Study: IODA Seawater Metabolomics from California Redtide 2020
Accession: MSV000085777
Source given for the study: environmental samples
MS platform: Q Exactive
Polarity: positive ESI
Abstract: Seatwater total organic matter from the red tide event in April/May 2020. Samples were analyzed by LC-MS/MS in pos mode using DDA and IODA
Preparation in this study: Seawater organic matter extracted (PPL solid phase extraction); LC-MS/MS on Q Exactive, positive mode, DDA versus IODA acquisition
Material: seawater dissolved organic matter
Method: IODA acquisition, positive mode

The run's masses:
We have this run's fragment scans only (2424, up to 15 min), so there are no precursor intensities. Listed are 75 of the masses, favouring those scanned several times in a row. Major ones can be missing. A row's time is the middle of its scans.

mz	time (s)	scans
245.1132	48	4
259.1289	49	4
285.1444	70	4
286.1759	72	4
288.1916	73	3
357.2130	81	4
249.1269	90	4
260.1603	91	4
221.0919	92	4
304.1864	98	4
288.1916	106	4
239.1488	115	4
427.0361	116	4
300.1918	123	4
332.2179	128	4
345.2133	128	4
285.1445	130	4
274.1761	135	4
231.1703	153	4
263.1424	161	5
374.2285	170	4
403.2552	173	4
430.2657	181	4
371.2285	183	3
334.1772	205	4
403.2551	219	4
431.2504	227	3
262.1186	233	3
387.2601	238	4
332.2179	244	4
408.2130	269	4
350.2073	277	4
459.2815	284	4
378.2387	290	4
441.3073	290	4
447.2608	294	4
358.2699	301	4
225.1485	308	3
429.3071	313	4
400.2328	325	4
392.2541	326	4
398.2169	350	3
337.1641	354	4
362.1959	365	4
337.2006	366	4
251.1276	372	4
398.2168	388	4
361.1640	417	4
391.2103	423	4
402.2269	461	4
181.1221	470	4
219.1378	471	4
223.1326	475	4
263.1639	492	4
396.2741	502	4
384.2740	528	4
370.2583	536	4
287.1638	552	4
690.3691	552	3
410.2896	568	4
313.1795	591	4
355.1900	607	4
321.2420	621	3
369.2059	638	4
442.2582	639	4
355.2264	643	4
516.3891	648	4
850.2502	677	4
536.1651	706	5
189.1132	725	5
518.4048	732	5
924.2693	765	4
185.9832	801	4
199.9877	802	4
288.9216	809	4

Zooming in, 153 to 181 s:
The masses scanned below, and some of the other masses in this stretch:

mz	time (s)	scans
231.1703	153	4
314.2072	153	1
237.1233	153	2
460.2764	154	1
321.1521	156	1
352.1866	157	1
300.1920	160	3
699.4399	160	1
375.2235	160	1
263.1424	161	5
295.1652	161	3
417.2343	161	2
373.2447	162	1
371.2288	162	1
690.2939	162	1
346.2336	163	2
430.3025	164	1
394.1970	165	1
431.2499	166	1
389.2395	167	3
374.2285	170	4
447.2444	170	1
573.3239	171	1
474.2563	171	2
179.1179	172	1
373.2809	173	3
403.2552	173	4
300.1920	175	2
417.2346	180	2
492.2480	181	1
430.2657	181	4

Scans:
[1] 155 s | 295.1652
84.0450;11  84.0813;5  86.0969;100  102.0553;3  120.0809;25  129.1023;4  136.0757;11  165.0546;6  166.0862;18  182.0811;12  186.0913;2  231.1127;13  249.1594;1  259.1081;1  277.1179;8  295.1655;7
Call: [M+H]+ of C15H22N2O4; a weak lead is H-Leu-Tyr-OH, CC(C)CC(N)C(=O)NC(Cc1ccc(O)cc1)C(=O)O or something close to it. (p = 0.56). Likely class: Carboxylic acids and derivatives.
Annotated peaks: 84.0450: C4H6NO+; 84.0813: C5H10N+; 86.0969: C5H12N+; 120.0809: C8H10N+; 129.1023: C6H13N2O+; 136.0757: C8H10NO+; 165.0546: C9H9O3+; 166.0862: C9H12NO2+; 182.0811: C9H12NO3+; 231.1127: C13H15N2O2+; 295.1655: precursor

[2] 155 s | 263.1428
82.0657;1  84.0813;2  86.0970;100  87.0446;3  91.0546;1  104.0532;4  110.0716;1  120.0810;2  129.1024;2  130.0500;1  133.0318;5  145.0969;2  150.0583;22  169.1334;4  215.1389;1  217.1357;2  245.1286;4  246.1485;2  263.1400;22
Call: [M+H]+ of C11H22N2O3S; probably Leu-met, CSCCC(NC(=O)C(N)CC(C)C)C(=O)O or a near isomer. (p = 0.75). Likely class: Carboxylic acids and derivatives.
Chance of each structure for C11H22N2O3S [M+H]+: Leu-met, CSCCC(NC(=O)C(N)CC(C)C)C(=O)O (25%); H-Ile-Met-OH, CCC(C)C(N)C(=O)NC(CCSC)C(=O)O (7%); none of these (68%)
Annotated peaks: 86.0970: C5H12N+; 104.0532: C4H10NS+; 133.0318: C5H9O2S+; 150.0583: C5H12NO2S+; 169.1334: C9H17N2O+; 263.1400: precursor

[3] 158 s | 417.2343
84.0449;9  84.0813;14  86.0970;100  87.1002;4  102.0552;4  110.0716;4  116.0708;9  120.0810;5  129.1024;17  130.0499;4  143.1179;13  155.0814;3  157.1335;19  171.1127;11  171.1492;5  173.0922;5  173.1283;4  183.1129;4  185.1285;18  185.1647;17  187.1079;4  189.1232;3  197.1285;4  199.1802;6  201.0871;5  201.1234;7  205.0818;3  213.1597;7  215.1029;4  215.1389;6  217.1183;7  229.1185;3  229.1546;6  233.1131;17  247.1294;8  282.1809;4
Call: Ion C18H33N4O7+, likely [M+H]+ of C18H32N4O7; structure open. (p = 0.93).
Annotated peaks: 84.0449: C4H6NO+; 84.0813: C5H10N+; 86.0970: C5H12N+; 102.0552: C4H8NO2+; 110.0716: C5H8N3+; 116.0708: C5H10NO2+; 120.0810: C8H10N+; 129.1024: C6H13N2O+; 130.0499: C5H8NO3+; 143.1179: C7H15N2O+; 157.1335: C8H17N2O+; 171.1127: C8H15N2O2+; 171.1492: C9H19N2O+; 173.0922: C7H13N2O3+; 183.1129: C9H15N2O2+; 185.1285: C9H17N2O2+; 185.1647: C10H21N2O+; 197.1285: C10H17N2O2+; 199.1802: C11H23N2O+; 201.0871: C8H13N2O4+; 201.1234: C9H17N2O3+; 213.1597: C11H21N2O2+; 215.1029: C9H15N2O4+; 215.1389: C10H19N2O3+; 217.1183: C9H17N2O4+; 229.1546: C11H21N2O3+; 233.1131: C9H17N2O5+; 247.1294: C10H19N2O5+; 282.1809: C14H24N3O3+

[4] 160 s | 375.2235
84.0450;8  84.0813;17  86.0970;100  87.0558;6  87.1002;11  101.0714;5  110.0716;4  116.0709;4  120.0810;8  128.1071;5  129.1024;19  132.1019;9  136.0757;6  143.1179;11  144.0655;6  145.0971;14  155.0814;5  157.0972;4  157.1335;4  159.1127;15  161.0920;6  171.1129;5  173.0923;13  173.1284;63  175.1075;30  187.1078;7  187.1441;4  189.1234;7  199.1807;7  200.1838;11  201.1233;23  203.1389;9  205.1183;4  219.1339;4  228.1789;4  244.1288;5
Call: Ion C16H31N4O6+, likely [M+H]+ of C16H30N4O6; structure open. (p = 0.99).
Annotated peaks: 84.0450: C4H6NO+; 84.0813: C5H10N+; 86.0970: C5H12N+; 87.0558: C3H7N2O+; 101.0714: C4H9N2O+; 110.0716: C5H8N3+; 116.0709: C5H10NO2+; 120.0810: C8H10N+; 128.1071: C7H14NO+; 129.1024: C6H13N2O+; 132.1019: C6H14NO2+; 136.0757: C8H10NO+; 143.1179: C7H15N2O+; 144.0655: C6H10NO3+; 155.0814: C7H11N2O2+; 157.0972: C7H13N2O2+; 159.1127: C7H15N2O2+; 161.0920: C6H13N2O3+; 171.1129: C8H15N2O2+; 173.0923: C7H13N2O3+; 173.1284: C8H17N2O2+; 175.1075: C7H15N2O3+; 187.1078: C8H15N2O3+; 187.1441: C9H19N2O2+; 189.1234: C8H17N2O3+; 199.1807: C11H23N2O+; 201.1233: C9H17N2O3+; 203.1389: C9H19N2O3+; 205.1183: C8H17N2O4+; 219.1339: C9H19N2O4+; 244.1288: C10H18N3O4+

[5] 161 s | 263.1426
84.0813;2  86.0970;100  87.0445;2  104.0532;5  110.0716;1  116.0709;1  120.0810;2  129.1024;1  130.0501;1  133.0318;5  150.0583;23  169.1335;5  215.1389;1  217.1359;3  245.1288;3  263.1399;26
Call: Ion C11H23N2O3S+, likely [M+H]+ of C11H22N2O3S; structure open. (p = 0.92). Likely class: Carboxylic acids and derivatives.
Chance of each structure for C11H22N2O3S [M+H]+: Leu-met, CSCCC(NC(=O)C(N)CC(C)C)C(=O)O (17%); H-Ile-Met-OH, CCC(C)C(N)C(=O)NC(CCSC)C(=O)O (7%); none of these (76%)
Annotated peaks: 86.0970: C5H12N+; 104.0532: C4H10NS+; 133.0318: C5H9O2S+; 150.0583: C5H12NO2S+; 169.1335: C9H17N2O+; 263.1399: precursor

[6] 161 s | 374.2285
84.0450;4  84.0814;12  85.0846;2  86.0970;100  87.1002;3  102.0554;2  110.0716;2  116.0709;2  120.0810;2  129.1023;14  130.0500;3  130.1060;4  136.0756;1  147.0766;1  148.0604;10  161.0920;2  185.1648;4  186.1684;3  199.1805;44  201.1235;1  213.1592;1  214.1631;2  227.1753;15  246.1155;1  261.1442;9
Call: [M+H]+ of C17H31N3O6; a weak lead is Ile-Ile-Glu, CCC(C)C(N)C(=O)NC(C(=O)NC(CCC(=O)O)C(=O)O)C(C)CC or something close to it. (p = 0.51).
Chance of each structure for C17H31N3O6 [M+H]+: Ile-Ile-Glu, CCC(C)C(N)C(=O)NC(C(=O)NC(CCC(=O)O)C(=O)O)C(C)CC (16%); Leu-Leu-Glu, CC(C)CC(N)C(=O)NC(CC(C)C)C(=O)NC(CCC(=O)O)C(=O)O (10%); Ile-Leu-Glu, CCC(C)C(N)C(=O)NC(CC(C)C)C(=O)NC(CCC(=O)O)C(=O)O (7%); Leu-Ile-Glu, CCC(C)C(NC(=O)C(N)CC(C)C)C(=O)NC(CCC(=O)O)C(=O)O (5%); none of these (62%)
Annotated peaks: 84.0450: C4H6NO+; 84.0814: C5H10N+; 86.0970: C5H12N+; 129.1023: C6H13N2O+; 148.0604: C5H10NO4+; 199.1805: C11H23N2O+; 227.1753: C12H23N2O2+; 261.1442: C11H21N2O5+

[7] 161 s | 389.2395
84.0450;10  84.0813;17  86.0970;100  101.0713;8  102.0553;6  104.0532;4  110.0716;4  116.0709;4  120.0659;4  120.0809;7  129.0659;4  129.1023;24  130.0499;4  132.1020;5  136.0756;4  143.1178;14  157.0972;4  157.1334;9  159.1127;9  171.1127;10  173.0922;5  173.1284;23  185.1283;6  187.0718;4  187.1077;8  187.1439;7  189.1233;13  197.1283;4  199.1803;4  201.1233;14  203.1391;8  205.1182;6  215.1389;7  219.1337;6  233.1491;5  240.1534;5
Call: Ion C17H33N4O6+, likely [M+H]+ of C17H32N4O6; structure open. (p = 0.94).
Annotated peaks: 84.0450: C4H6NO+; 84.0813: C5H10N+; 86.0970: C5H12N+; 101.0713: C4H9N2O+; 102.0553: C4H8NO2+; 116.0709: C5H10NO2+; 120.0809: C8H10N+; 129.1023: C6H13N2O+; 132.1020: C6H14NO2+; 143.1178: C7H15N2O+; 157.1334: C8H17N2O+; 159.1127: C7H15N2O2+; 171.1127: C8H15N2O2+; 173.0922: C7H13N2O3+; 173.1284: C8H17N2O2+; 185.1283: C9H17N2O2+; 187.1077: C8H15N2O3+; 187.1439: C9H19N2O2+; 189.1233: C8H17N2O3+; 201.1233: C9H17N2O3+; 203.1391: C9H19N2O3+; 205.1182: C8H17N2O4+; 215.1389: C10H19N2O3+; 219.1337: C9H19N2O4+; 233.1491: C10H21N2O4+

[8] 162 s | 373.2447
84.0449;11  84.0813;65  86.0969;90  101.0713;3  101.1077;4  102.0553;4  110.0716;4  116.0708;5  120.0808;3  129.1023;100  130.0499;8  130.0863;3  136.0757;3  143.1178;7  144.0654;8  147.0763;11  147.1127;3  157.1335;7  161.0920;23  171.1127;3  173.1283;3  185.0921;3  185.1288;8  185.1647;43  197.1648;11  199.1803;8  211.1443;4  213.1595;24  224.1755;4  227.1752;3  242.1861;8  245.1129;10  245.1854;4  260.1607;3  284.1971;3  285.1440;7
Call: Ion C17H33N4O5+, likely [M+H]+ of C17H32N4O5; structure open. (p = 0.88).
Annotated peaks: 84.0449: C4H6NO+; 84.0813: C5H10N+; 86.0969: C5H12N+; 102.0553: C4H8NO2+; 110.0716: C5H8N3+; 116.0708: C5H10NO2+; 129.1023: C6H13N2O+; 130.0499: C5H8NO3+; 143.1178: C7H15N2O+; 144.0654: C6H10NO3+; 157.1335: C8H17N2O+; 161.0920: C6H13N2O3+; 185.1288: C9H17N2O2+; 185.1647: C10H21N2O+; 197.1648: C11H21N2O+; 199.1803: C11H23N2O+; 211.1443: C11H19N2O2+; 213.1595: C11H21N2O2+; 242.1861: C12H24N3O2+; 245.1129: C10H17N2O5+; 285.1440: C13H21N2O5+

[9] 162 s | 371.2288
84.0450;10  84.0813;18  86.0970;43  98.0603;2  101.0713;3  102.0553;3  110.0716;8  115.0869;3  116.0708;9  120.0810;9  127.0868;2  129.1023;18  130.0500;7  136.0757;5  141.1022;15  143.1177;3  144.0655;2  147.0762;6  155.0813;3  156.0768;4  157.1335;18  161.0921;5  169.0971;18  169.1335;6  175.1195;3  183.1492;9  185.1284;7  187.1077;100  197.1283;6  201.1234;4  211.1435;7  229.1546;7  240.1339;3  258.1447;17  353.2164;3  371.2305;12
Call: Ion C17H31N4O5+, likely [M+H]+ of C17H30N4O5; structure open. (p = 0.82).
Annotated peaks: 84.0450: C4H6NO+; 84.0813: C5H10N+; 86.0970: C5H12N+; 110.0716: C5H8N3+; 116.0708: C5H10NO2+; 120.0810: C8H10N+; 129.1023: C6H13N2O+; 130.0500: C5H8NO3+; 136.0757: C8H10NO+; 141.1022: C7H13N2O+; 157.1335: C8H17N2O+; 161.0921: C6H13N2O3+; 169.0971: C8H13N2O2+; 169.1335: C9H17N2O+; 183.1492: C10H19N2O+; 185.1284: C9H17N2O2+; 187.1077: C8H15N2O3+; 197.1283: C10H17N2O2+; 211.1435: C11H19N2O2+; 229.1546: C11H21N2O3+; 258.1447: C11H20N3O4+; 371.2305: precursor

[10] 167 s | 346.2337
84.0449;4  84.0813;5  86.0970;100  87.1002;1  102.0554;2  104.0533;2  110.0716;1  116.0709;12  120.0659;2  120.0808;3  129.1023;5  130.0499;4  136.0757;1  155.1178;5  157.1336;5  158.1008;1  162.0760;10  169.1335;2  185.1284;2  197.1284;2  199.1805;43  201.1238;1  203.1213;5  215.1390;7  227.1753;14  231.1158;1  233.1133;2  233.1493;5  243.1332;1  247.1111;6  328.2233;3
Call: Ion C16H32N3O5+, likely [M+H]+ of C16H31N3O5; structure open. (p = 0.99).
Annotated peaks: 84.0813: C5H10N+; 86.0970: C5H12N+; 116.0709: C5H10NO2+; 129.1023: C6H13N2O+; 130.0499: C5H8NO3+; 155.1178: C8H15N2O+; 157.1336: C8H17N2O+; 162.0760: C6H12NO4+; 199.1805: C11H23N2O+; 215.1390: C10H19N2O3+; 227.1753: C12H23N2O2+; 233.1493: C10H21N2O4+

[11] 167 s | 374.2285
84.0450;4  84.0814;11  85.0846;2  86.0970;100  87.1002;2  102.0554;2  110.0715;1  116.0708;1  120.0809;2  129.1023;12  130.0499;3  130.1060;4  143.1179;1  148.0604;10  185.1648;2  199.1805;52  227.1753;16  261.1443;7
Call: [M+H]+ of C17H31N3O6; a weak lead is Ile-Ile-Glu, CCC(C)C(N)C(=O)NC(C(=O)NC(CCC(=O)O)C(=O)O)C(C)CC or something close to it. (p = 0.51).
Chance of each structure for C17H31N3O6 [M+H]+: Ile-Ile-Glu, CCC(C)C(N)C(=O)NC(C(=O)NC(CCC(=O)O)C(=O)O)C(C)CC (17%); Leu-Leu-Glu, CC(C)CC(N)C(=O)NC(CC(C)C)C(=O)NC(CCC(=O)O)C(=O)O (10%); Ile-Leu-Glu, CCC(C)C(N)C(=O)NC(CC(C)C)C(=O)NC(CCC(=O)O)C(=O)O (7%); Leu-Ile-Glu, CCC(C)C(NC(=O)C(N)CC(C)C)C(=O)NC(CCC(=O)O)C(=O)O (5%); none of these (61%)
Annotated peaks: 84.0814: C5H10N+; 86.0970: C5H12N+; 129.1023: C6H13N2O+; 148.0604: C5H10NO4+; 199.1805: C11H23N2O+; 227.1753: C12H23N2O2+; 261.1443: C11H21N2O5+

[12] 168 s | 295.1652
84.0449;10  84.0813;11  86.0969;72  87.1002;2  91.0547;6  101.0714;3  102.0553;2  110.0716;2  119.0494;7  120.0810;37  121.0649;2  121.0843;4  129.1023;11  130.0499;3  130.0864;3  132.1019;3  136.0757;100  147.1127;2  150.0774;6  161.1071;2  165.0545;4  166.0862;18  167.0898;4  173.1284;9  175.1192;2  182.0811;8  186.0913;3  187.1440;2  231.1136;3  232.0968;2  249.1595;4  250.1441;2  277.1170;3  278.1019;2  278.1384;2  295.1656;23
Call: Formula C15H22N2O4, ion [M+H]+. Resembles H-Tyr-Leu-OH (CC(C)CC(NC(=O)C(N)Cc1ccc(O)cc1)C(=O)O) but not peak for peak; possibly an isomer. (Organic acids and derivatives / Carboxylic acids and derivatives).
Annotated peaks: 84.0449: C4H6NO+; 84.0813: C5H10N+; 86.0969: C5H12N+; 91.0547: C7H7+; 119.0494: C8H7O+; 120.0810: C8H10N+; 121.0649: C8H9O+; 129.1023: C6H13N2O+; 130.0864: C6H12NO2+; 132.1019: C6H14NO2+; 136.0757: C8H10NO+; 166.0862: C9H12NO2+; 249.1595: C14H21N2O2+; 250.1441: C14H20NO3+; 278.1384: C15H20NO4+; 295.1656: precursor

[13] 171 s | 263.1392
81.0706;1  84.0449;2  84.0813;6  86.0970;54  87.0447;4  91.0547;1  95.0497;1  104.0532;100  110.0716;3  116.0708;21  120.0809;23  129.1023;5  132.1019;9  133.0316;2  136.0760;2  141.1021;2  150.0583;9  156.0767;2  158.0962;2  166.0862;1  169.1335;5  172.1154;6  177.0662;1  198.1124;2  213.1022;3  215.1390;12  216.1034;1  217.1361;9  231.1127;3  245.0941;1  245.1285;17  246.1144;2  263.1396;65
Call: Ion C14H19N2O3+, likely [M+H]+ of C14H18N2O3; structure open. A better scan would help confirm this. (p = 0.73).
Chance of each structure for C14H18N2O3 [M+H]+: Reposal, CCC1(C2=CC3CCC(C2)C3)C(=O)NC(=O)NC1=O (23%); Methohexital, C=CCC1(C(C)C#CCC)C(=O)NC(=O)N(C)C1=O (3%); none of these (74%)
Annotated peaks: 84.0813: C5H10N+; 86.0970: C5H12N+; 116.0708: C5H10NO2+; 120.0809: C8H10N+; 129.1023: C6H13N2O+; 132.1019: C6H14NO2+; 245.1285: C14H17N2O2+; 263.1396: precursor

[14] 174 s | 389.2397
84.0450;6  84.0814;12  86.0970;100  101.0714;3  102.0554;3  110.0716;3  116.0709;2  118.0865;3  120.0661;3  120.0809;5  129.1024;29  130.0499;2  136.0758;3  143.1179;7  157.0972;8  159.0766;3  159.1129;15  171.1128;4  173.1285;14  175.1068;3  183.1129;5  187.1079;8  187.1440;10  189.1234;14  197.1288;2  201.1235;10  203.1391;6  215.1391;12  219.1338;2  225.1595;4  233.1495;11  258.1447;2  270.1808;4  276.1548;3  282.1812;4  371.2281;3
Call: Ion C17H33N4O6+, likely [M+H]+ of C17H32N4O6; structure open. (p = 0.95).
Annotated peaks: 84.0450: C4H6NO+; 84.0814: C5H10N+; 86.0970: C5H12N+; 120.0809: C8H10N+; 129.1024: C6H13N2O+; 143.1179: C7H15N2O+; 157.0972: C7H13N2O2+; 159.1129: C7H15N2O2+; 171.1128: C8H15N2O2+; 173.1285: C8H17N2O2+; 183.1129: C9H15N2O2+; 187.1079: C8H15N2O3+; 187.1440: C9H19N2O2+; 189.1234: C8H17N2O3+; 201.1235: C9H17N2O3+; 203.1391: C9H19N2O3+; 215.1391: C10H19N2O3+; 233.1495: C10H21N2O4+

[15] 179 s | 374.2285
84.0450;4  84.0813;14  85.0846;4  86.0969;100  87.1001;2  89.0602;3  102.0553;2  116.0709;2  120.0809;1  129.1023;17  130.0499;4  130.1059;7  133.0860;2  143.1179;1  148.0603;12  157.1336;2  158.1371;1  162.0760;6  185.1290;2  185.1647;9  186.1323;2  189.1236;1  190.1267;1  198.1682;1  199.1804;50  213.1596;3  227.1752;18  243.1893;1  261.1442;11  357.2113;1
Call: [M+H]+ of C17H31N3O6; a weak lead is Ile-Ile-Glu, CCC(C)C(N)C(=O)NC(C(=O)NC(CCC(=O)O)C(=O)O)C(C)CC or something close to it. (p = 0.51).
Chance of each structure for C17H31N3O6 [M+H]+: Ile-Ile-Glu, CCC(C)C(N)C(=O)NC(C(=O)NC(CCC(=O)O)C(=O)O)C(C)CC (16%); Leu-Leu-Glu, CC(C)CC(N)C(=O)NC(CC(C)C)C(=O)NC(CCC(=O)O)C(=O)O (10%); Ile-Leu-Glu, CCC(C)C(N)C(=O)NC(CC(C)C)C(=O)NC(CCC(=O)O)C(=O)O (7%); Leu-Ile-Glu, CCC(C)C(NC(=O)C(N)CC(C)C)C(=O)NC(CCC(=O)O)C(=O)O (5%); none of these (62%)
Annotated peaks: 84.0813: C5H10N+; 86.0969: C5H12N+; 129.1023: C6H13N2O+; 130.0499: C5H8NO3+; 148.0603: C5H10NO4+; 162.0760: C6H12NO4+; 185.1647: C10H21N2O+; 199.1804: C11H23N2O+; 227.1752: C12H23N2O2+; 261.1442: C11H21N2O5+

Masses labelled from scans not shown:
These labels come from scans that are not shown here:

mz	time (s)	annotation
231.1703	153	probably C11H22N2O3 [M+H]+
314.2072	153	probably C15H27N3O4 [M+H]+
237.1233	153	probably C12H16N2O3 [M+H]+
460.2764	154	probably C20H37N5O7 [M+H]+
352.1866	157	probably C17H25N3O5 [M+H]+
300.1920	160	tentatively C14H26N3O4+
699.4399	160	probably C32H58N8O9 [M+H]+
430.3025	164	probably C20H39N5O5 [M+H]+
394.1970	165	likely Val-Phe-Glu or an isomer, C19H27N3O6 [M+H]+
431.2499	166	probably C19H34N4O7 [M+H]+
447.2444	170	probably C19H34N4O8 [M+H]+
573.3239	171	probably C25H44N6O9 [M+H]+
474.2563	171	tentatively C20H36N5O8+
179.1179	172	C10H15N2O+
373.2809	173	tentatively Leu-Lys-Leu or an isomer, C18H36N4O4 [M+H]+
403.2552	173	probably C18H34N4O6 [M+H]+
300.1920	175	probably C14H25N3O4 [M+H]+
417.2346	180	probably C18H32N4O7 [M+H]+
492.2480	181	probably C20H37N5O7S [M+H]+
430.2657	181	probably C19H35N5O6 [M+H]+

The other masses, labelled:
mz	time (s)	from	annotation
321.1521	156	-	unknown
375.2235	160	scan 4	probably C16H30N4O6 [M+H]+
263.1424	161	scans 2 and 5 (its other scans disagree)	likely Leu-met or an isomer, C11H22N2O3S [M+H]+
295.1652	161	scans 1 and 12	tentatively H-Leu-Tyr-OH or an isomer, C15H22N2O4 [M+H]+
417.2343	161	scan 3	probably C18H32N4O7 [M+H]+
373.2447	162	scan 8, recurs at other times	probably C17H32N4O5 [M+H]+ (perhaps background, or a peak's tail)
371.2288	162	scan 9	probably C17H30N4O5 [M+H]+
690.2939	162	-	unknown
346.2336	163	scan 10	probably C16H31N3O5 [M+H]+
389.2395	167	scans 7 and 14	probably C17H32N4O6 [M+H]+
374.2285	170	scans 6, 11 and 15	tentatively Ile-Ile-Glu or an isomer, C17H31N3O6 [M+H]+